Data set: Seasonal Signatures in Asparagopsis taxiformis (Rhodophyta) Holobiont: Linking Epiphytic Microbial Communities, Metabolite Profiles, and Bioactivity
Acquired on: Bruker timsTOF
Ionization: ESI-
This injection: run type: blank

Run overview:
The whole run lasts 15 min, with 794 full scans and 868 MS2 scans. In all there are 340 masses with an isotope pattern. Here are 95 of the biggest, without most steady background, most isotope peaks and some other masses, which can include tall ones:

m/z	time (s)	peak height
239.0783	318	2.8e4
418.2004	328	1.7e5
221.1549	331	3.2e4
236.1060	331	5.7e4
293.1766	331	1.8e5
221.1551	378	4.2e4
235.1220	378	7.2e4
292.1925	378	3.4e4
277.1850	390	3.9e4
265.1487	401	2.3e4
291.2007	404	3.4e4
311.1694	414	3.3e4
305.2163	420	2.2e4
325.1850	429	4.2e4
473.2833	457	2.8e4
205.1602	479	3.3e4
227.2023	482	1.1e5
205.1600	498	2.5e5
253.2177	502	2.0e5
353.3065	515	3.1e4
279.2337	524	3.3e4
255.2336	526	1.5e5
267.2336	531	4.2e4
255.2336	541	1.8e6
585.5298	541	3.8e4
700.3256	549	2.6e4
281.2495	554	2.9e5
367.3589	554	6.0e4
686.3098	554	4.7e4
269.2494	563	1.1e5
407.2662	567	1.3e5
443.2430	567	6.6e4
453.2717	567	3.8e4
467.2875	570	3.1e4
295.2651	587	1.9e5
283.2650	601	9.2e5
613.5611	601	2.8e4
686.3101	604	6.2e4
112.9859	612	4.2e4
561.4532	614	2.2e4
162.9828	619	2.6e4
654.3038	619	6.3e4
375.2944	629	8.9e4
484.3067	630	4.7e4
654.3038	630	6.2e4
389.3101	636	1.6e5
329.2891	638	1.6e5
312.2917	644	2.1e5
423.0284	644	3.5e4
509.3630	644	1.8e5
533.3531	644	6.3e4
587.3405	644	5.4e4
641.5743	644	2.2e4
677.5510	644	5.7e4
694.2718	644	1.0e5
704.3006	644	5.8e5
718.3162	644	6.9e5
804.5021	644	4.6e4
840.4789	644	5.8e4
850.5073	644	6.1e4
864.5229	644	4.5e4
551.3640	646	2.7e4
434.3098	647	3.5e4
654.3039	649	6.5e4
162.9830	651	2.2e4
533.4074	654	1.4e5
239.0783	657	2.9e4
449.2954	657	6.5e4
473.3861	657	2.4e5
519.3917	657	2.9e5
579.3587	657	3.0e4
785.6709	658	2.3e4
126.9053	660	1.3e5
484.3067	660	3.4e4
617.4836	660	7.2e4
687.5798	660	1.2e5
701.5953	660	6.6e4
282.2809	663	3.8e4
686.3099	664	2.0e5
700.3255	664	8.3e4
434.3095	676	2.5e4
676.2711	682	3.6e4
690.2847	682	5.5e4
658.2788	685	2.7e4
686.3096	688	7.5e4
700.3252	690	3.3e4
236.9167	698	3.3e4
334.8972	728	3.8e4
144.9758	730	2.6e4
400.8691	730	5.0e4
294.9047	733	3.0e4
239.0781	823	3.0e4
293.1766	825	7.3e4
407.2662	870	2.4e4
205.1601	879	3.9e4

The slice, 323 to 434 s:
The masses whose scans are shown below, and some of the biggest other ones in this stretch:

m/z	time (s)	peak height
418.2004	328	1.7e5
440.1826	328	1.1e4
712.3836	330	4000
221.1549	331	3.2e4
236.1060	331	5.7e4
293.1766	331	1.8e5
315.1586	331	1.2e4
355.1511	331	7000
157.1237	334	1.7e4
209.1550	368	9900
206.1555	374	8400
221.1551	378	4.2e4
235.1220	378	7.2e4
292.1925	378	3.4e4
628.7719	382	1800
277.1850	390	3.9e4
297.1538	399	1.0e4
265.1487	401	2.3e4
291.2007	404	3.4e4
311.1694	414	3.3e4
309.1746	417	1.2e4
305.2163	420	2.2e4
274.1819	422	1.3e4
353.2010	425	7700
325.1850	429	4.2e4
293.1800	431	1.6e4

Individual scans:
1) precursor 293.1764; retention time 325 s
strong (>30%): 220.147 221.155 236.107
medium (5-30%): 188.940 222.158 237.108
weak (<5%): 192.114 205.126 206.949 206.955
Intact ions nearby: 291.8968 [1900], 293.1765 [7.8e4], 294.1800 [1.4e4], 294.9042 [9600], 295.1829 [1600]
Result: [M-H]- of C17H26O4; a weak lead is CC(C)(C)C1=CC(O)(CCC(=O)O)C=C(C(C)(C)C)C1=O or something close to it. Estimated probability 0.51.
Peak formulas, by exact mass: 220.147 C14H20O2-•; 221.155 C14H21O2- loss of C3H4O2
Chance of each structure for C17H26O4 [M-H]-: CC(C)(C)C1=CC(O)(CCC(=O)O)C=C(C(C)(C)C)C1=O 0.43; 2-(3,5-ditert-butyl-4-hydroxyphenoxy)propanoic acid, CC(Oc1cc(C(C)(C)C)c(O)c(C(C)(C)C)c1)C(=O)O 0.10; none of these 0.47

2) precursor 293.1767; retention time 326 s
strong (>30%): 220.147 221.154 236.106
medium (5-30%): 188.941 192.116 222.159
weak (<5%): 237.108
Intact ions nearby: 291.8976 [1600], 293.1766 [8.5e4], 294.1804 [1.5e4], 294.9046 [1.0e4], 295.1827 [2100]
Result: [M-H]- of C17H26O4; a weak lead is CC(C)(C)C1=CC(O)(CCC(=O)O)C=C(C(C)(C)C)C1=O or something close to it. Estimated probability 0.51.
Peak formulas, by exact mass: 220.147 C14H20O2-•; 221.154 C14H21O2- loss of C3H4O2; 236.106 C13H16O4-•
Chance of each structure for C17H26O4 [M-H]-: CC(C)(C)C1=CC(O)(CCC(=O)O)C=C(C(C)(C)C)C1=O 0.44; 2-(3,5-ditert-butyl-4-hydroxyphenoxy)propanoic acid, CC(Oc1cc(C(C)(C)C)c(O)c(C(C)(C)C)c1)C(=O)O 0.10; none of these 0.46

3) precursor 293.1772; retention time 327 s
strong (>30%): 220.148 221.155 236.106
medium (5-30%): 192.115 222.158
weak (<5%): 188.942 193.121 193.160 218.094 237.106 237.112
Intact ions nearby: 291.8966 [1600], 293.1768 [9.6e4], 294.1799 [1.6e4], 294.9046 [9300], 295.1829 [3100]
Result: [M-H]- of C17H26O4; a weak lead is CC(C)(C)C1=CC(O)(CCC(=O)O)C=C(C(C)(C)C)C1=O or something close to it. Estimated probability 0.51.
Peak formulas, by exact mass: 220.148 C14H20O2-•; 221.155 C14H21O2- loss of C3H4O2; 236.106 C13H16O4-•
Chance of each structure for C17H26O4 [M-H]-: CC(C)(C)C1=CC(O)(CCC(=O)O)C=C(C(C)(C)C)C1=O 0.44; 2-(3,5-ditert-butyl-4-hydroxyphenoxy)propanoic acid, CC(Oc1cc(C(C)(C)C)c(O)c(C(C)(C)C)c1)C(=O)O 0.10; none of these 0.46

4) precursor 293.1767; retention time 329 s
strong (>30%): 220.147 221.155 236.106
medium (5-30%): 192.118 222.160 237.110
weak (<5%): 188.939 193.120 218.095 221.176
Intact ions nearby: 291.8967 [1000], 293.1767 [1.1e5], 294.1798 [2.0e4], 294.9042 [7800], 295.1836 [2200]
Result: [M-H]- of C17H26O4; a weak lead is CC(C)(C)C1=CC(O)(CCC(=O)O)C=C(C(C)(C)C)C1=O or something close to it. Estimated probability 0.51.
Peak formulas, by exact mass: 220.147 C14H20O2-•; 221.155 C14H21O2- loss of C3H4O2; 236.106 C13H16O4-•
Chance of each structure for C17H26O4 [M-H]-: CC(C)(C)C1=CC(O)(CCC(=O)O)C=C(C(C)(C)C)C1=O 0.44; 2-(3,5-ditert-butyl-4-hydroxyphenoxy)propanoic acid, CC(Oc1cc(C(C)(C)C)c(O)c(C(C)(C)C)c1)C(=O)O 0.10; none of these 0.46

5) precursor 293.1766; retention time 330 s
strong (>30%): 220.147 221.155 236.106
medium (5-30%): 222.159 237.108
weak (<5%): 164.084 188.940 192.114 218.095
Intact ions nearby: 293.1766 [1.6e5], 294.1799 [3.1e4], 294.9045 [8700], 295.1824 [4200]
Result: [M-H]- of C17H26O4; a weak lead is CC(C)(C)C1=CC(O)(CCC(=O)O)C=C(C(C)(C)C)C1=O or something close to it. Estimated probability 0.51.
Peak formulas, by exact mass: 220.147 C14H20O2-•; 221.155 C14H21O2- loss of C3H4O2; 236.106 C13H16O4-•
Chance of each structure for C17H26O4 [M-H]-: CC(C)(C)C1=CC(O)(CCC(=O)O)C=C(C(C)(C)C)C1=O 0.44; 2-(3,5-ditert-butyl-4-hydroxyphenoxy)propanoic acid, CC(Oc1cc(C(C)(C)C)c(O)c(C(C)(C)C)c1)C(=O)O 0.10; none of these 0.46

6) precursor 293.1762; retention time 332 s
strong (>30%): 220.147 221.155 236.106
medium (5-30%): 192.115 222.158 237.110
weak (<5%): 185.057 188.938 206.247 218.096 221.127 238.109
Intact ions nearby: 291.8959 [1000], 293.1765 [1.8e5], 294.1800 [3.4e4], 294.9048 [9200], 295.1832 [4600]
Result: Composition C17H25O4-; not identified further. Estimated probability 1.00.
Peak formulas, by exact mass: 220.147 C14H20O2-•; 221.155 C14H21O2- loss of C3H4O2; 236.106 C13H16O4-•

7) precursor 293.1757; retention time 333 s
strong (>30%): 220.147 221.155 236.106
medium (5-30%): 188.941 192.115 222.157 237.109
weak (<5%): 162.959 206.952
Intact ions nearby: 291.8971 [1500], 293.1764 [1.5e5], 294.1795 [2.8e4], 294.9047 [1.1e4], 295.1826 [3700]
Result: [M-H]- of C17H26O4; a weak lead is CC(C)(C)C1=CC(O)(CCC(=O)O)C=C(C(C)(C)C)C1=O or something close to it. Estimated probability 0.51.
Peak formulas, by exact mass: 220.147 C14H20O2-•; 221.155 C14H21O2- loss of C3H4O2; 236.106 C13H16O4-•
Chance of each structure for C17H26O4 [M-H]-: CC(C)(C)C1=CC(O)(CCC(=O)O)C=C(C(C)(C)C)C1=O 0.44; 2-(3,5-ditert-butyl-4-hydroxyphenoxy)propanoic acid, CC(Oc1cc(C(C)(C)C)c(O)c(C(C)(C)C)c1)C(=O)O 0.10; none of these 0.46

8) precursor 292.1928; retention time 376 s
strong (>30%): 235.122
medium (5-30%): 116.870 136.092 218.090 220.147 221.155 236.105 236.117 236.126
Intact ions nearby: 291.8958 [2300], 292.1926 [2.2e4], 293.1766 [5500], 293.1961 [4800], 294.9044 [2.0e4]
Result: Ranked ion formulas (unconfirmed): C17H26NO3- 0.78. The first would be C17H27NO3 as [M-H]-. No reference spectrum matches.

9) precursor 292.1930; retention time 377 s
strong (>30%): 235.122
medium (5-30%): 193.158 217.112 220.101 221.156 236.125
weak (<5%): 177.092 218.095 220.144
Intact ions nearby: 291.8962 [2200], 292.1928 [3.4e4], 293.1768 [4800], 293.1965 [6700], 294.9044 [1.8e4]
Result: Ion C17H26NO3-, likely [M-H]- of C17H27NO3; structure open. Estimated probability 0.97.
Peak formulas, by exact mass: 177.092 C11H13O2-; 235.122 C13H17NO3-•

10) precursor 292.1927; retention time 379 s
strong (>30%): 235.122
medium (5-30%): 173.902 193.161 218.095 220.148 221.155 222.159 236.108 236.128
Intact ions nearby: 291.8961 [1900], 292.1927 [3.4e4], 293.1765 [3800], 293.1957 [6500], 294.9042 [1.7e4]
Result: Ranked ion formulas (unconfirmed): C17H26NO3- 0.67. The first would be C17H27NO3 as [M-H]-. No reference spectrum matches.

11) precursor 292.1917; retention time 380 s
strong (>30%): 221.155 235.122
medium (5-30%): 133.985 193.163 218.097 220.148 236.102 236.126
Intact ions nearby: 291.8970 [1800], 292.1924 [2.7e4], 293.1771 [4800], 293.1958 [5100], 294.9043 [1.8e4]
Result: Ranked ion formulas (unconfirmed): C17H26NO3- 0.67. The first would be C17H27NO3 as [M-H]-. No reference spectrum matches.

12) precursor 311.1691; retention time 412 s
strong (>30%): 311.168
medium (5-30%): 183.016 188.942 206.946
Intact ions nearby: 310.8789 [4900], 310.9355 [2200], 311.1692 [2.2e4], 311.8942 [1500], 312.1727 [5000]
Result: Composition C17H27O3S-; not identified further. A better scan would help confirm this.

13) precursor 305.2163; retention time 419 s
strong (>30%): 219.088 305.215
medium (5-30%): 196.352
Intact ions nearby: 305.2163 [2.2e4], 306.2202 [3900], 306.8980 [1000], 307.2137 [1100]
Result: Ion formula probably C16H33O3S-. This ion alone may not settle the call.

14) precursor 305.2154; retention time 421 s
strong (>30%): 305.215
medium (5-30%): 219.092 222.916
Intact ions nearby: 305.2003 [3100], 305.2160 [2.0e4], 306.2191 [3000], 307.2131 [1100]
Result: Ion formula probably C16H33O3S-. Possibly formed in the source.

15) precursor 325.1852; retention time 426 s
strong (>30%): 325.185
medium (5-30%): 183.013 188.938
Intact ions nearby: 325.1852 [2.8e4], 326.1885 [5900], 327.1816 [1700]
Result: Ion formula probably C18H29O3S-. A better scan would help confirm this.

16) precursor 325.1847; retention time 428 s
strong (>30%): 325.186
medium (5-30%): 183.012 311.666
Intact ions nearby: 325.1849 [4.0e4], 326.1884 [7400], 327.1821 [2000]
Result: Ion C18H29O3S-, likely [M-H]- of C18H30O3S; structure open. Estimated probability 0.93. Class: Benzene and substituted derivatives. A better scan would help confirm this.
Peak formulas, by exact mass: 183.012 C8H7O3S-; 325.186 precursor
Chance of each structure for C18H30O3S [M-H]-: 4-dodecan-3-ylbenzenesulfonic acid, CCCCCCCCCC(CC)c1ccc(S(=O)(=O)O)cc1 0.16; 4-dodecan-6-ylbenzenesulfonic acid, CCCCCCC(CCCCC)c1ccc(S(=O)(=O)O)cc1 0.11; 4-dodecan-2-ylbenzenesulfonic acid, CCCCCCCCCCC(C)c1ccc(S(=O)(=O)O)cc1 0.06; Dodecylbenzenesulfonic acid, CCCCCCCCCCCCc1ccc(S(=O)(=O)O)cc1 0.05; none of these 0.62

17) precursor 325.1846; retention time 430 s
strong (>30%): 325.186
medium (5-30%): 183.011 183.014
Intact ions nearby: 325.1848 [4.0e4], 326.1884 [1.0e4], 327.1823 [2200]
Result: Composition C18H29O3S-; not identified further. A better scan would help confirm this.

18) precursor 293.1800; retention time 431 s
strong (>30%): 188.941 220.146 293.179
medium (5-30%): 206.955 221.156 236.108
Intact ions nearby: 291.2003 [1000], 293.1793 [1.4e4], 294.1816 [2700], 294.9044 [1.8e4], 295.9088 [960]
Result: Composition C14H29O4S-; not identified further. A better scan would help confirm this.

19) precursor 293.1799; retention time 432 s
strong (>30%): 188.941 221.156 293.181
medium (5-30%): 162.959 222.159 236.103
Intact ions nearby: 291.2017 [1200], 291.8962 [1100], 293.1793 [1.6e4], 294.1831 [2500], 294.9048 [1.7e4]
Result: Composition C14H29O4S-; not identified further. A better scan would help confirm this. Some main peaks are unassigned, so the spectrum may be mixed.

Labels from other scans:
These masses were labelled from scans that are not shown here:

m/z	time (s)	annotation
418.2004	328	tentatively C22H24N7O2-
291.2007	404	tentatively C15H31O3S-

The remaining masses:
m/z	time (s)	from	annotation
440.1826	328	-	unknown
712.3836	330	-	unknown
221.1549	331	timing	probably an in-source fragment of the molecule that gives 293.1766 (tentatively CC(C)(C)C1=CC(O)(CCC(=O)O)C=C(C(C)(C)C)C1=O or an isomer), usually a lab contaminant
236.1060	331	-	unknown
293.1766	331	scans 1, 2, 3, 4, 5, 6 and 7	tentatively CC(C)(C)C1=CC(O)(CCC(=O)O)C=C(C(C)(C)C)C1=O or an isomer, C17H26O4 [M-H]-, usually a lab contaminant
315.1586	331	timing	probably [M+Na-2H]- of the molecule that gives 293.1766 (tentatively CC(C)(C)C1=CC(O)(CCC(=O)O)C=C(C(C)(C)C)C1=O or an isomer), usually a lab contaminant
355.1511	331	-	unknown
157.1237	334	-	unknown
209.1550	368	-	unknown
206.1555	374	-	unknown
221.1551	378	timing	probably an in-source fragment of the molecule that gives 292.1925 (C17H27NO3)
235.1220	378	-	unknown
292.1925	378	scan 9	probably C17H27NO3 [M-H]-
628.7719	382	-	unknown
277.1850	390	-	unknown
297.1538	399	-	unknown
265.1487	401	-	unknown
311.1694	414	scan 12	probably C17H27O3S-
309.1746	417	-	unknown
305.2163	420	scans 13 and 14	tentatively C16H33O3S-
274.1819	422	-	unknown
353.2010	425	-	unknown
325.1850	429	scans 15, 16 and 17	probably C18H30O3S [M-H]-
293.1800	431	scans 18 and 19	probably C14H29O4S-

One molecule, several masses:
- At 331 s, 3 masses probably come from one molecule, tentatively CC(C)(C)C1=CC(O)(CCC(=O)O)C=C(C(C)(C)C)C1=O or an isomer (C17H26O4), usually a lab contaminant: 293.1766 [M-H]-, 315.1586 [M+Na-2H]- and 221.1549 fragment.
- At 378 s, 2 masses probably come from one molecule, C17H27NO3: 292.1925 [M-H]- and 221.1551 fragment.